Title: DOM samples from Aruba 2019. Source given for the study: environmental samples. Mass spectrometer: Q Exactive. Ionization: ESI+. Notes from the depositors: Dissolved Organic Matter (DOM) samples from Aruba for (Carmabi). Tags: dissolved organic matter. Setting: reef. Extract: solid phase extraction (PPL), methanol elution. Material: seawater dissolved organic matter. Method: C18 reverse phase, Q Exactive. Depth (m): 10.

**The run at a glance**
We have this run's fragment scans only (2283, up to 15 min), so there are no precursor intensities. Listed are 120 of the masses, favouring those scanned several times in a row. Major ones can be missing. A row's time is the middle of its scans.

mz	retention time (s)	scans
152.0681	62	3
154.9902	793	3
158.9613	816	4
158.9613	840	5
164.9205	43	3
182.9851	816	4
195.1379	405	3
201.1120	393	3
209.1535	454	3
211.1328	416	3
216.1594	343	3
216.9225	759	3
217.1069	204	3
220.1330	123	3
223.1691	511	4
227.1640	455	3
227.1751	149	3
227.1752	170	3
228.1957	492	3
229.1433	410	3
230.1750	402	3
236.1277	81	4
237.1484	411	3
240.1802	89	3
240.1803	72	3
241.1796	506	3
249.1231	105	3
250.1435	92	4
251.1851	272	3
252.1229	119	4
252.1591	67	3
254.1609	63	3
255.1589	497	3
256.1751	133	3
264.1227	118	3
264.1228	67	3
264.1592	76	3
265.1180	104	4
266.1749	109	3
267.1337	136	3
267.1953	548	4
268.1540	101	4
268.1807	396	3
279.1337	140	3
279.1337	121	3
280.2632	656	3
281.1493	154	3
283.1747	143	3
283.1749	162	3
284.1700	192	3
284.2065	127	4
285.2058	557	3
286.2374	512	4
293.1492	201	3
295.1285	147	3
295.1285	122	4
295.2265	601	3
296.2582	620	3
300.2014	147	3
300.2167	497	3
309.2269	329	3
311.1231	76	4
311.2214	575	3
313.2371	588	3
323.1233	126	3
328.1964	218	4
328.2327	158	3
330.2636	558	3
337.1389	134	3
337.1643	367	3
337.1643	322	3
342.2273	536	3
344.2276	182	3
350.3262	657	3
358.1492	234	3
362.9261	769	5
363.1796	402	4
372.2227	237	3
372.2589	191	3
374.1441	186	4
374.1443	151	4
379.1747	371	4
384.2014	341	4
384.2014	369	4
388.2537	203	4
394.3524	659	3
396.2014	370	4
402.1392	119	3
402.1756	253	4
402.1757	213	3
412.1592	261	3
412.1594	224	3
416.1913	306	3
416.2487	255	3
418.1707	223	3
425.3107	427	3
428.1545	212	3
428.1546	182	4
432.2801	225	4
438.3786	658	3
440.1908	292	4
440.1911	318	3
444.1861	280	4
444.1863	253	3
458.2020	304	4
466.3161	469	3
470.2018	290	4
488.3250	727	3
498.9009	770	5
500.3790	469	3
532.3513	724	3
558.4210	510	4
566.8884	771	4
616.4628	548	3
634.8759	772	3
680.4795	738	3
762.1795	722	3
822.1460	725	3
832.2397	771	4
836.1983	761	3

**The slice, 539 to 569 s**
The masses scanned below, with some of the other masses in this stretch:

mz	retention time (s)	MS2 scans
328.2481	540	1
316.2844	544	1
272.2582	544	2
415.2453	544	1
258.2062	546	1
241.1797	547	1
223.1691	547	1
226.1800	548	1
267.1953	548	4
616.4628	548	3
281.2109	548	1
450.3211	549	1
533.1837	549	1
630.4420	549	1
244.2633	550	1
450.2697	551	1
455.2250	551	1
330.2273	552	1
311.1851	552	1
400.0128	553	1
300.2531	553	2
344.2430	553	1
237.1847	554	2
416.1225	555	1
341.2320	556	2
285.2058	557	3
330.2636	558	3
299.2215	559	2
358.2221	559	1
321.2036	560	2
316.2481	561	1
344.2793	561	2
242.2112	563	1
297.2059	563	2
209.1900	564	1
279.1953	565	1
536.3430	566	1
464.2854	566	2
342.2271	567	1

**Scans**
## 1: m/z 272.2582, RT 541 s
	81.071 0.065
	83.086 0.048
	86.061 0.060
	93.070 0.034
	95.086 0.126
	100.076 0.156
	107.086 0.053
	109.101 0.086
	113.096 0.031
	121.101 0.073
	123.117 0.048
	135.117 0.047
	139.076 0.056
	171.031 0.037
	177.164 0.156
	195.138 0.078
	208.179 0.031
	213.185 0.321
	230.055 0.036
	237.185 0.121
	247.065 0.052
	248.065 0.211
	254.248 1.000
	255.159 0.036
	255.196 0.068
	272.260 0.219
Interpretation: The ion is C16H34NO2+.
Peaks: 81.071 = C6H9+; 83.086 = C6H11+; 86.061 = C4H8NO+; 95.086 = C7H11+; 100.076 = C5H10NO+; 107.086 = C8H11+; 109.101 = C8H13+; 121.101 = C9H13+; 123.117 = C9H15+; 135.117 = C10H15+; 177.164 = C13H21+; 213.185 = C13H25O2+; 254.248 = C16H32NO+; 272.260 = precursor

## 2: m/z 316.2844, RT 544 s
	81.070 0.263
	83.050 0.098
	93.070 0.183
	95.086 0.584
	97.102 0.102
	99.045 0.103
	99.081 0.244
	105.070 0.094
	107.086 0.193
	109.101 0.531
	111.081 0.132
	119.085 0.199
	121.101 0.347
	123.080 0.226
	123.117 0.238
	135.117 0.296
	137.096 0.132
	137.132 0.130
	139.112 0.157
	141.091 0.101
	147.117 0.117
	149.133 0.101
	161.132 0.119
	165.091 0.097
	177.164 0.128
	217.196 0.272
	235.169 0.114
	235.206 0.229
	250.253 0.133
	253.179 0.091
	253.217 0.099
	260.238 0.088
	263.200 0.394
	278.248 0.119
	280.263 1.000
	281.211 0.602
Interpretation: The ion is C18H38NO3+.
Peaks: 81.070 = C6H9+; 83.050 = C5H7O+; 93.070 = C7H9+; 95.086 = C7H11+; 97.102 = C7H13+; 99.045 = C5H7O2+; 99.081 = C6H11O+; 105.070 = C8H9+; 107.086 = C8H11+; 109.101 = C8H13+; 111.081 = C7H11O+; 119.085 = C9H11+; 121.101 = C9H13+; 123.080 = C8H11O+; 123.117 = C9H15+; 135.117 = C10H15+; 137.096 = C9H13O+; 137.132 = C10H17+; 139.112 = C9H15O+; 141.091 = C8H13O2+; 147.117 = C11H15+; 149.133 = C11H17+; 161.132 = C12H17+; 217.196 = C16H25+; 235.206 = C16H27O+; 250.253 = C17H32N+; 253.217 = C16H29O2+; 280.263 = C18H34NO+

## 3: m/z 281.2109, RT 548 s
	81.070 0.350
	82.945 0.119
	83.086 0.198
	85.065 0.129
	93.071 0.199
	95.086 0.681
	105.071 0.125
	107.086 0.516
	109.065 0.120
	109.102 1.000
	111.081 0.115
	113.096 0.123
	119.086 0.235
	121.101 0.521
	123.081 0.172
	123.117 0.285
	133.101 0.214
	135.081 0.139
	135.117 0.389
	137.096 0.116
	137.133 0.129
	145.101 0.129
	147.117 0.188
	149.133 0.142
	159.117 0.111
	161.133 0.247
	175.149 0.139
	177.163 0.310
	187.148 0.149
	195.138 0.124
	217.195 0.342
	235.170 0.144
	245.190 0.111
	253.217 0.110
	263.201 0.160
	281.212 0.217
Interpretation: The ion is C17H29O3+.
Peaks: 81.070 = C6H9+; 83.086 = C6H11+; 85.065 = C5H9O+; 93.071 = C7H9+; 95.086 = C7H11+; 105.071 = C8H9+; 107.086 = C8H11+; 109.065 = C7H9O+; 109.102 = C8H13+; 111.081 = C7H11O+; 113.096 = C7H13O+; 119.086 = C9H11+; 121.101 = C9H13+; 123.081 = C8H11O+; 123.117 = C9H15+; 133.101 = C10H13+; 135.081 = C9H11O+; 135.117 = C10H15+; 137.096 = C9H13O+; 137.133 = C10H17+; 145.101 = C11H13+; 147.117 = C11H15+; 149.133 = C11H17+; 161.133 = C12H17+; 175.149 = C13H19+; 177.163 = C13H21+; 187.148 = C14H19+; 195.138 = C12H19O2+; 217.195 = C16H25+; 235.170 = C15H23O2+; 245.190 = C17H25O+; 253.217 = C16H29O2+; 263.201 = C17H27O2+; 281.212 = precursor

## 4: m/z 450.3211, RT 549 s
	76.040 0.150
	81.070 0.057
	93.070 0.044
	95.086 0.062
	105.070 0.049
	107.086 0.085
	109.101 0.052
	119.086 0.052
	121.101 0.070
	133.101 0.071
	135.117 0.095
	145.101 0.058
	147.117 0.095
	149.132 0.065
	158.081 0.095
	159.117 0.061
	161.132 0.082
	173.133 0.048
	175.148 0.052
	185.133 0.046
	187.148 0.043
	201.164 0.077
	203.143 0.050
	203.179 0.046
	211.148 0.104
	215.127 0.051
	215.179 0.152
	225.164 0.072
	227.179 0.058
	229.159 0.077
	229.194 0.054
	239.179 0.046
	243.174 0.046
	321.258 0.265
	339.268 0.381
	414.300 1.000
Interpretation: [M+H]+ of C26H43NO5: Glycoursodeoxycholic acid, CC(CCC(=O)NCC(=O)O)C1CCC2C3C(O)CC4CC(O)CCC4(C)C3CCC12C, or an isomer much like it. Likely class: Steroids and steroid derivatives.
Peaks: 76.040 = C2H6NO2+; 81.070 = C6H9+; 93.070 = C7H9+; 95.086 = C7H11+; 105.070 = C8H9+; 107.086 = C8H11+; 109.101 = C8H13+; 119.086 = C9H11+; 121.101 = C9H13+; 133.101 = C10H13+; 135.117 = C10H15+; 145.101 = C11H13+; 147.117 = C11H15+; 149.132 = C11H17+; 158.081 = C7H12NO3+; 159.117 = C12H15+; 161.132 = C12H17+; 173.133 = C13H17+; 175.148 = C13H19+; 185.133 = C14H17+; 187.148 = C14H19+; 201.164 = C15H21+; 203.143 = C14H19O+; 203.179 = C15H23+; 211.148 = C16H19+; 215.127 = C11H19O4+; 215.179 = C16H23+; 225.164 = C17H21+; 227.179 = C17H23+; 229.159 = C16H21O+; 239.179 = C18H23+; 243.174 = C17H23O+; 321.258 = C24H33+; 339.268 = C24H35O+; 414.300 = C26H40NO3+

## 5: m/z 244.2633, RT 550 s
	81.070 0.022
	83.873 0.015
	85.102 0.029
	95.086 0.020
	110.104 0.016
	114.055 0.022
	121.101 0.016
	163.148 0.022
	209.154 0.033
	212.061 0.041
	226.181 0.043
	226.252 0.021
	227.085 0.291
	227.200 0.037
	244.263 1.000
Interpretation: Fragments with one fitting formula: 85.102 C6H13+.

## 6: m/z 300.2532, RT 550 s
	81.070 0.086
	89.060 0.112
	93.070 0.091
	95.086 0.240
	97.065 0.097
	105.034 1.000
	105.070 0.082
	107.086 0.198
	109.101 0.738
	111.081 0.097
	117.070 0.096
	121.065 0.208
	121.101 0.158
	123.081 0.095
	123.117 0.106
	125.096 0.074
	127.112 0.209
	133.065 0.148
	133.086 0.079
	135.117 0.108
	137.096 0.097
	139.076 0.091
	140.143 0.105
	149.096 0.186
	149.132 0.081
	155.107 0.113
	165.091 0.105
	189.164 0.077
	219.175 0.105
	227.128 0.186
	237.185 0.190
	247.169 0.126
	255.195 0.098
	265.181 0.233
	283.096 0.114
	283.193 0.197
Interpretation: Ion formula probably C17H34NO3+.
Peaks: 81.070 = C6H9+; 93.070 = C7H9+; 95.086 = C7H11+; 97.065 = C6H9O+; 105.034 = C7H5O+; 105.070 = C8H9+; 107.086 = C8H11+; 109.101 = C8H13+; 111.081 = C7H11O+; 117.070 = C9H9+; 121.065 = C8H9O+; 121.101 = C9H13+; 123.081 = C8H11O+; 123.117 = C9H15+; 125.096 = C8H13O+; 127.112 = C8H15O+; 133.065 = C9H9O+; 135.117 = C10H15+; 137.096 = C9H13O+; 139.076 = C8H11O2+; 149.096 = C10H13O+; 149.132 = C11H17+; 155.107 = C9H15O2+; 165.091 = C10H13O2+; 189.164 = C14H21+; 219.175 = C15H23O+; 237.185 = C15H25O2+

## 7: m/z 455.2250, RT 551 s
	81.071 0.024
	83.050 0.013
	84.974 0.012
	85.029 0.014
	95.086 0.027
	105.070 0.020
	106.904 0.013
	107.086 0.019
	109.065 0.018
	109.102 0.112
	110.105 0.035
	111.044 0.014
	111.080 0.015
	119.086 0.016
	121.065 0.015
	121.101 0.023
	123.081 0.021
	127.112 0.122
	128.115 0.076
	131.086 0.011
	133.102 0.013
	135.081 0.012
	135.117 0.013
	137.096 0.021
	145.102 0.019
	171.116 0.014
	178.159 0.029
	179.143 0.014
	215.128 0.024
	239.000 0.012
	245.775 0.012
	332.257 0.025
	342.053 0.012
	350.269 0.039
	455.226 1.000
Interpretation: Ion C21H36NaO9+, likely [M+Na]+ of C21H36O9; structure open. This ion alone may not settle the call.
Peaks: 81.071 = C6H9+; 83.050 = C5H7O+; 85.029 = C4H5O2+; 95.086 = C7H11+; 105.070 = C8H9+; 107.086 = C8H11+; 109.065 = C7H9O+; 109.102 = C8H13+; 111.044 = C6H7O2+; 111.080 = C7H11O+; 119.086 = C9H11+; 121.065 = C8H9O+; 121.101 = C9H13+; 123.081 = C8H11O+; 127.112 = C8H15O+; 131.086 = C10H11+; 135.081 = C9H11O+; 135.117 = C10H15+; 137.096 = C9H13O+; 145.102 = C11H13+; 171.116 = C13H15+; 179.143 = C12H19O+; 215.128 = C11H19O4+; 455.226 = precursor

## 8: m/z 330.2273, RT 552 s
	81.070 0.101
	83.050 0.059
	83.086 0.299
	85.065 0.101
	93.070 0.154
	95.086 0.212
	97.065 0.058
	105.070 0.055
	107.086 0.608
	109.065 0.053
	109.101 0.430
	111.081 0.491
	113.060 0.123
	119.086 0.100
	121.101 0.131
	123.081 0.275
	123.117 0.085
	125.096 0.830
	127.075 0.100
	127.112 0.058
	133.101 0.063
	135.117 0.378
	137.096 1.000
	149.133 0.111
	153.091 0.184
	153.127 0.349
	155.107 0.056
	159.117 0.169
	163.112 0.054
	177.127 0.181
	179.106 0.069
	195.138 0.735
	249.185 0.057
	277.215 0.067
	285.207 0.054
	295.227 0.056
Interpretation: The ion is C17H32NO5+.
Peaks: 81.070 = C6H9+; 83.050 = C5H7O+; 83.086 = C6H11+; 85.065 = C5H9O+; 93.070 = C7H9+; 95.086 = C7H11+; 97.065 = C6H9O+; 105.070 = C8H9+; 107.086 = C8H11+; 109.065 = C7H9O+; 109.101 = C8H13+; 111.081 = C7H11O+; 113.060 = C6H9O2+; 119.086 = C9H11+; 121.101 = C9H13+; 123.081 = C8H11O+; 123.117 = C9H15+; 125.096 = C8H13O+; 127.075 = C7H11O2+; 127.112 = C8H15O+; 133.101 = C10H13+; 135.117 = C10H15+; 137.096 = C9H13O+; 149.133 = C11H17+; 153.091 = C9H13O2+; 153.127 = C10H17O+; 155.107 = C9H15O2+; 159.117 = C12H15+; 163.112 = C11H15O+; 177.127 = C12H17O+; 179.106 = C11H15O2+; 195.138 = C12H19O2+; 249.185 = C16H25O2+; 285.207 = C16H29O4+

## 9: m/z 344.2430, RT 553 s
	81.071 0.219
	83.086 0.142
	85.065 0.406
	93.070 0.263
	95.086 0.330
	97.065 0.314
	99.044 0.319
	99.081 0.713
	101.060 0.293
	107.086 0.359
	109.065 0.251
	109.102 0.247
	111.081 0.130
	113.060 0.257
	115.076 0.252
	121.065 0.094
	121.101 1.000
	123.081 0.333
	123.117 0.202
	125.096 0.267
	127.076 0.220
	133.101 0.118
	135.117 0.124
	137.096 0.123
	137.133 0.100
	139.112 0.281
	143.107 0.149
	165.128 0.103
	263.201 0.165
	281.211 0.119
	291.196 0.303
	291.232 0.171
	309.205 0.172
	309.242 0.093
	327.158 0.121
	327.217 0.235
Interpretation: The ion is C18H34NO5+.
Peaks: 81.071 = C6H9+; 83.086 = C6H11+; 85.065 = C5H9O+; 93.070 = C7H9+; 95.086 = C7H11+; 97.065 = C6H9O+; 99.044 = C5H7O2+; 99.081 = C6H11O+; 101.060 = C5H9O2+; 107.086 = C8H11+; 109.065 = C7H9O+; 109.102 = C8H13+; 111.081 = C7H11O+; 113.060 = C6H9O2+; 115.076 = C6H11O2+; 121.065 = C8H9O+; 121.101 = C9H13+; 123.081 = C8H11O+; 123.117 = C9H15+; 125.096 = C8H13O+; 127.076 = C7H11O2+; 133.101 = C10H13+; 135.117 = C10H15+; 137.096 = C9H13O+; 137.133 = C10H17+; 139.112 = C9H15O+; 143.107 = C8H15O2+; 165.128 = C11H17O+; 263.201 = C17H27O2+; 281.211 = C17H29O3+; 291.196 = C18H27O3+; 327.217 = C18H31O5+

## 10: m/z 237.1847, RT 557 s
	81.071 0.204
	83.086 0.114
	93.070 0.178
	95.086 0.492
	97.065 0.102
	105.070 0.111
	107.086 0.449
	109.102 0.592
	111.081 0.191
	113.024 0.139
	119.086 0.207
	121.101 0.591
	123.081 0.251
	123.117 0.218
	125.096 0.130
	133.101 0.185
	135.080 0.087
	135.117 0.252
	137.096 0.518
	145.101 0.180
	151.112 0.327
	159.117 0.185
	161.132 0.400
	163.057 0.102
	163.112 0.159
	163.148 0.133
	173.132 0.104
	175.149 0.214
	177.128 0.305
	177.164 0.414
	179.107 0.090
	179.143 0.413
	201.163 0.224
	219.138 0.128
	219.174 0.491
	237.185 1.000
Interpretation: The ion is C15H25O2+.
Peaks: 81.071 = C6H9+; 83.086 = C6H11+; 93.070 = C7H9+; 95.086 = C7H11+; 97.065 = C6H9O+; 105.070 = C8H9+; 107.086 = C8H11+; 109.102 = C8H13+; 111.081 = C7H11O+; 119.086 = C9H11+; 121.101 = C9H13+; 123.081 = C8H11O+; 123.117 = C9H15+; 125.096 = C8H13O+; 133.101 = C10H13+; 135.080 = C9H11O+; 135.117 = C10H15+; 137.096 = C9H13O+; 151.112 = C10H15O+; 159.117 = C12H15+; 161.132 = C12H17+; 163.112 = C11H15O+; 163.148 = C12H19+; 173.132 = C13H17+; 175.149 = C13H19+; 177.128 = C12H17O+; 177.164 = C13H21+; 179.107 = C11H15O2+; 179.143 = C12H19O+; 201.163 = C15H21+; 219.174 = C15H23O+; 237.185 = precursor

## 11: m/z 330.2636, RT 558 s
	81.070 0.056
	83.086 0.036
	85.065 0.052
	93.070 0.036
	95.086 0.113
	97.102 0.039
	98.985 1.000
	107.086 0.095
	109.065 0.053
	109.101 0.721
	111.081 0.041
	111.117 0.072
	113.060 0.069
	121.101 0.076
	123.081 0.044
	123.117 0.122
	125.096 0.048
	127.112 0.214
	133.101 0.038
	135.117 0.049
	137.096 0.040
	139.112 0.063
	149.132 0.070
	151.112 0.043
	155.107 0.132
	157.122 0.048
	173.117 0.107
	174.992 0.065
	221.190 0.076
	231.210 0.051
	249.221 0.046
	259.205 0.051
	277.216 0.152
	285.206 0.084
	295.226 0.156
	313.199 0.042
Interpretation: Ion C18H36NO4+, likely [M+NH4]+ of C18H32O4; structure open.
Peaks: 81.070 = C6H9+; 85.065 = C5H9O+; 95.086 = C7H11+; 107.086 = C8H11+; 109.065 = C7H9O+; 109.101 = C8H13+; 111.081 = C7H11O+; 111.117 = C8H15+; 113.060 = C6H9O2+; 121.101 = C9H13+; 123.081 = C8H11O+; 123.117 = C9H15+; 125.096 = C8H13O+; 127.112 = C8H15O+; 135.117 = C10H15+; 139.112 = C9H15O+; 149.132 = C11H17+; 151.112 = C10H15O+; 155.107 = C9H15O2+; 157.122 = C9H17O2+; 173.117 = C9H17O3+; 221.190 = C15H25O+; 231.210 = C17H27+; 249.221 = C17H29O+; 259.205 = C18H27O+; 277.216 = C18H29O2+; 285.206 = C16H29O4+; 295.226 = C18H31O3+

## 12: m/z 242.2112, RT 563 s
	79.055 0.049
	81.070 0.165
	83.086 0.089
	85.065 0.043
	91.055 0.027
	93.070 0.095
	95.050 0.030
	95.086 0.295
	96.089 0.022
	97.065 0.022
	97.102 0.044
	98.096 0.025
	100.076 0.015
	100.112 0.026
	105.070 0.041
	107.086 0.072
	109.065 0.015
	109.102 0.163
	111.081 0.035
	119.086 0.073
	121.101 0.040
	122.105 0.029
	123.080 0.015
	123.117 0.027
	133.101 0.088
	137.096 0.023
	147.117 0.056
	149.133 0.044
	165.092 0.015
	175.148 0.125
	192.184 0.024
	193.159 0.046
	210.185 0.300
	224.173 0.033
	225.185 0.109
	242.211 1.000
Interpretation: The ion is C14H28NO2+.
Peaks: 79.055 = C6H7+; 81.070 = C6H9+; 83.086 = C6H11+; 85.065 = C5H9O+; 91.055 = C7H7+; 93.070 = C7H9+; 95.050 = C6H7O+; 95.086 = C7H11+; 97.065 = C6H9O+; 97.102 = C7H13+; 98.096 = C6H12N+; 100.076 = C5H10NO+; 100.112 = C6H14N+; 105.070 = C8H9+; 107.086 = C8H11+; 109.065 = C7H9O+; 109.102 = C8H13+; 111.081 = C7H11O+; 119.086 = C9H11+; 121.101 = C9H13+; 123.080 = C8H11O+; 123.117 = C9H15+; 133.101 = C10H13+; 147.117 = C11H15+; 149.133 = C11H17+; 175.148 = C13H19+; 193.159 = C13H21O+; 210.185 = C13H24NO+; 225.185 = C14H25O2+; 242.211 = precursor

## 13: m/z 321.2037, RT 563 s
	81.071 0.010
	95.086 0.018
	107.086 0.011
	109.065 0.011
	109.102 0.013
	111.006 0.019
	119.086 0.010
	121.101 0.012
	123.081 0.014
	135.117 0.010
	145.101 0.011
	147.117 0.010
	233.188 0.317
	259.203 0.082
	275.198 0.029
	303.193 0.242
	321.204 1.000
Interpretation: Ion formula probably C17H30NaO4+.
Peaks: 95.086 = C7H11+; 109.102 = C8H13+; 111.006 = C3H4NaO3+; 123.081 = C8H11O+; 233.188 = C14H26NaO+; 259.203 = C16H28NaO+; 275.198 = C16H28NaO2+; 303.193 = C17H28NaO3+; 321.204 = precursor

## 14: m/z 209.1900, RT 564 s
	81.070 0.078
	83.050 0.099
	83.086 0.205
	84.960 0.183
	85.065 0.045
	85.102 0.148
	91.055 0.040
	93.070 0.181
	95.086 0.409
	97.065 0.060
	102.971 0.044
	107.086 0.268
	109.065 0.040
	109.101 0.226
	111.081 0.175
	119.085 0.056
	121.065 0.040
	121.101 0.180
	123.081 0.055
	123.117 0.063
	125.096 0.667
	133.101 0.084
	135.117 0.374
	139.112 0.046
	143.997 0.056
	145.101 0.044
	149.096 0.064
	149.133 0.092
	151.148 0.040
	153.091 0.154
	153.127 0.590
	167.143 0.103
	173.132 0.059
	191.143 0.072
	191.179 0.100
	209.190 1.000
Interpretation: The ion is C14H25O+.
Peaks: 81.070 = C6H9+; 83.050 = C5H7O+; 83.086 = C6H11+; 85.065 = C5H9O+; 85.102 = C6H13+; 91.055 = C7H7+; 93.070 = C7H9+; 95.086 = C7H11+; 97.065 = C6H9O+; 107.086 = C8H11+; 109.065 = C7H9O+; 109.101 = C8H13+; 111.081 = C7H11O+; 121.101 = C9H13+; 123.081 = C8H11O+; 123.117 = C9H15+; 125.096 = C8H13O+; 135.117 = C10H15+; 139.112 = C9H15O+; 149.133 = C11H17+; 151.148 = C11H19+; 153.127 = C10H17O+; 167.143 = C11H19O+; 191.179 = C14H23+; 209.190 = precursor

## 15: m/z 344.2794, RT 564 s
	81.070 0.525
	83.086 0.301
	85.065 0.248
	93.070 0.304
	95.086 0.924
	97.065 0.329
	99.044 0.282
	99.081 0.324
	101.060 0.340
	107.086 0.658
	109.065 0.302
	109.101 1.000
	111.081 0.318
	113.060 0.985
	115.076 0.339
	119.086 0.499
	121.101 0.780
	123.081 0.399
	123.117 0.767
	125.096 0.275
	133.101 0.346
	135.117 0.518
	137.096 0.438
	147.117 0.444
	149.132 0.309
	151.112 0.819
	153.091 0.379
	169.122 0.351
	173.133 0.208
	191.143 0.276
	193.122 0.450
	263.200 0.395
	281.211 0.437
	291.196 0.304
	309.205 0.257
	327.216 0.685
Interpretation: Ion formula probably C19H38NO4+.
Peaks: 81.070 = C6H9+; 83.086 = C6H11+; 85.065 = C5H9O+; 93.070 = C7H9+; 95.086 = C7H11+; 97.065 = C6H9O+; 99.044 = C5H7O2+; 99.081 = C6H11O+; 101.060 = C5H9O2+; 107.086 = C8H11+; 109.065 = C7H9O+; 109.101 = C8H13+; 111.081 = C7H11O+; 113.060 = C6H9O2+; 115.076 = C6H11O2+; 119.086 = C9H11+; 121.101 = C9H13+; 123.081 = C8H11O+; 123.117 = C9H15+; 125.096 = C8H13O+; 133.101 = C10H13+; 135.117 = C10H15+; 137.096 = C9H13O+; 147.117 = C11H15+; 149.132 = C11H17+; 151.112 = C10H15O+; 153.091 = C9H13O2+; 169.122 = C10H17O2+; 173.133 = C13H17+; 263.200 = C17H27O2+; 281.211 = C17H29O3+

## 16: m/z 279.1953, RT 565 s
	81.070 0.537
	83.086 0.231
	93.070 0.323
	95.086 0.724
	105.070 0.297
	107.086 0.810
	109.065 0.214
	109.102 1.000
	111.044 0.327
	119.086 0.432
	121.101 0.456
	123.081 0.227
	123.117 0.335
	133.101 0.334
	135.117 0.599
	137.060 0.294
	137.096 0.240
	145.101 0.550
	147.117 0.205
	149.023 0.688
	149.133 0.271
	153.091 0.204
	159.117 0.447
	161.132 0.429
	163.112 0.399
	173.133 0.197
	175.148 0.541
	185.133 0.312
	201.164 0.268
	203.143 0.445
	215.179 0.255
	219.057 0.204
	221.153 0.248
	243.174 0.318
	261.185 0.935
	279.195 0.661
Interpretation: The ion is C17H27O3+.
Peaks: 81.070 = C6H9+; 83.086 = C6H11+; 93.070 = C7H9+; 95.086 = C7H11+; 105.070 = C8H9+; 107.086 = C8H11+; 109.065 = C7H9O+; 109.102 = C8H13+; 111.044 = C6H7O2+; 119.086 = C9H11+; 121.101 = C9H13+; 123.081 = C8H11O+; 123.117 = C9H15+; 133.101 = C10H13+; 135.117 = C10H15+; 137.060 = C8H9O2+; 137.096 = C9H13O+; 145.101 = C11H13+; 147.117 = C11H15+; 149.133 = C11H17+; 153.091 = C9H13O2+; 159.117 = C12H15+; 161.132 = C12H17+; 163.112 = C11H15O+; 173.133 = C13H17+; 175.148 = C13H19+; 185.133 = C14H17+; 201.164 = C15H21+; 203.143 = C14H19O+; 215.179 = C16H23+; 221.153 = C14H21O2+; 243.174 = C17H23O+; 261.185 = C17H25O2+; 279.195 = precursor

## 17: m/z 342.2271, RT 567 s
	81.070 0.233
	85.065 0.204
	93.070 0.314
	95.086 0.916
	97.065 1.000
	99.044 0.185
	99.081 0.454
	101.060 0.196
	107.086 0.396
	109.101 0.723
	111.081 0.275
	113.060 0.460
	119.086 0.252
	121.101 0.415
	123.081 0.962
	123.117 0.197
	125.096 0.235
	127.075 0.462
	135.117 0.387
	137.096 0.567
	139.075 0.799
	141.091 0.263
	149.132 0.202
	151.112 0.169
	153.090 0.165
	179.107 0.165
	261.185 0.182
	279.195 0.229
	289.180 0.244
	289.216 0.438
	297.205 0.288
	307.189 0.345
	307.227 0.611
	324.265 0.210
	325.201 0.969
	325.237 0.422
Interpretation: The ion is C18H32NO5+.
Peaks: 81.070 = C6H9+; 85.065 = C5H9O+; 93.070 = C7H9+; 95.086 = C7H11+; 97.065 = C6H9O+; 99.044 = C5H7O2+; 99.081 = C6H11O+; 101.060 = C5H9O2+; 107.086 = C8H11+; 109.101 = C8H13+; 111.081 = C7H11O+; 113.060 = C6H9O2+; 119.086 = C9H11+; 121.101 = C9H13+; 123.081 = C8H11O+; 123.117 = C9H15+; 125.096 = C8H13O+; 127.075 = C7H11O2+; 135.117 = C10H15+; 137.096 = C9H13O+; 139.075 = C8H11O2+; 141.091 = C8H13O2+; 149.132 = C11H17+; 151.112 = C10H15O+; 153.090 = C9H13O2+; 179.107 = C11H15O2+; 261.185 = C17H25O2+; 279.195 = C17H27O3+; 289.180 = C18H25O3+; 325.201 = C18H29O5+

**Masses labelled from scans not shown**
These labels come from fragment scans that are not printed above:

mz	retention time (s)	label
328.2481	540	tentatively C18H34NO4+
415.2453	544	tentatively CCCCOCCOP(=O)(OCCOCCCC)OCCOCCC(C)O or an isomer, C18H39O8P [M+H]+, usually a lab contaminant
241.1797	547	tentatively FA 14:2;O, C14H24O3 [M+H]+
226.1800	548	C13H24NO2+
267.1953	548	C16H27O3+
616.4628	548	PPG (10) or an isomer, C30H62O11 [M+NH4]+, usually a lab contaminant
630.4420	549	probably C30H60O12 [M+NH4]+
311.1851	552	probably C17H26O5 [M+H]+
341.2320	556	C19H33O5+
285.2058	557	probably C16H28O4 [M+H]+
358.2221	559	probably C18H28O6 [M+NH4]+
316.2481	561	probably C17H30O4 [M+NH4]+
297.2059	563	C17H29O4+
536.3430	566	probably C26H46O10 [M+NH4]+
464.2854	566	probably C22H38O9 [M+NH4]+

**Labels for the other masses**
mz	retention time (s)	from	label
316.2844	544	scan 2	C18H38NO3+
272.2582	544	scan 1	C16H34NO2+
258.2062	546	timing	probably [M+NH4]+ of the molecule that gives 241.1797 (tentatively FA 14:2;O)
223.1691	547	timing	probably [M+H-H2O]+ of the molecule that gives 241.1797 (tentatively FA 14:2;O)
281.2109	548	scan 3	C17H29O3+
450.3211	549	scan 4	Glycoursodeoxycholic acid or an isomer, C26H43NO5 [M+H]+
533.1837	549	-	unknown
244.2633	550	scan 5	unknown
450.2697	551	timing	probably [M+NH4]+ of the molecule that gives 455.2250 (C21H36O9)
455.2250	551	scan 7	probably C21H36O9 [M+Na]+
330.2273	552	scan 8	C17H32NO5+
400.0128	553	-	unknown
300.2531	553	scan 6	tentatively C17H34NO3+
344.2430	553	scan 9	C18H34NO5+
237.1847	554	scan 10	C15H25O2+
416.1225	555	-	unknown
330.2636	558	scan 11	probably C18H32O4 [M+NH4]+
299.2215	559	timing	probably [M+H]+ of the molecule that gives 316.2481 (C17H30O4)
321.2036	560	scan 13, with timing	probably [M+Na]+ of the molecule that gives 316.2481 (C17H30O4)
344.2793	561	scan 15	tentatively C19H38NO4+
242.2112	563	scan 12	C14H28NO2+
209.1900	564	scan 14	C14H25O+
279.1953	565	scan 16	C17H27O3+
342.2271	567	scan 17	C18H32NO5+

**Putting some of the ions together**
- At 547 s, 3 masses probably come from one molecule, tentatively FA 14:2;O (C14H24O3): 241.1797 [M+H]+, 258.2062 [M+NH4]+ and 223.1691 [M+H-H2O]+.
- At 551 s, 2 masses probably come from one molecule, C21H36O9: 455.2250 [M+Na]+ and 450.2697 [M+NH4]+.
- At 561 s, 3 masses probably come from one molecule, C17H30O4: 316.2481 [M+NH4]+, 299.2215 [M+H]+ and 321.2036 [M+Na]+.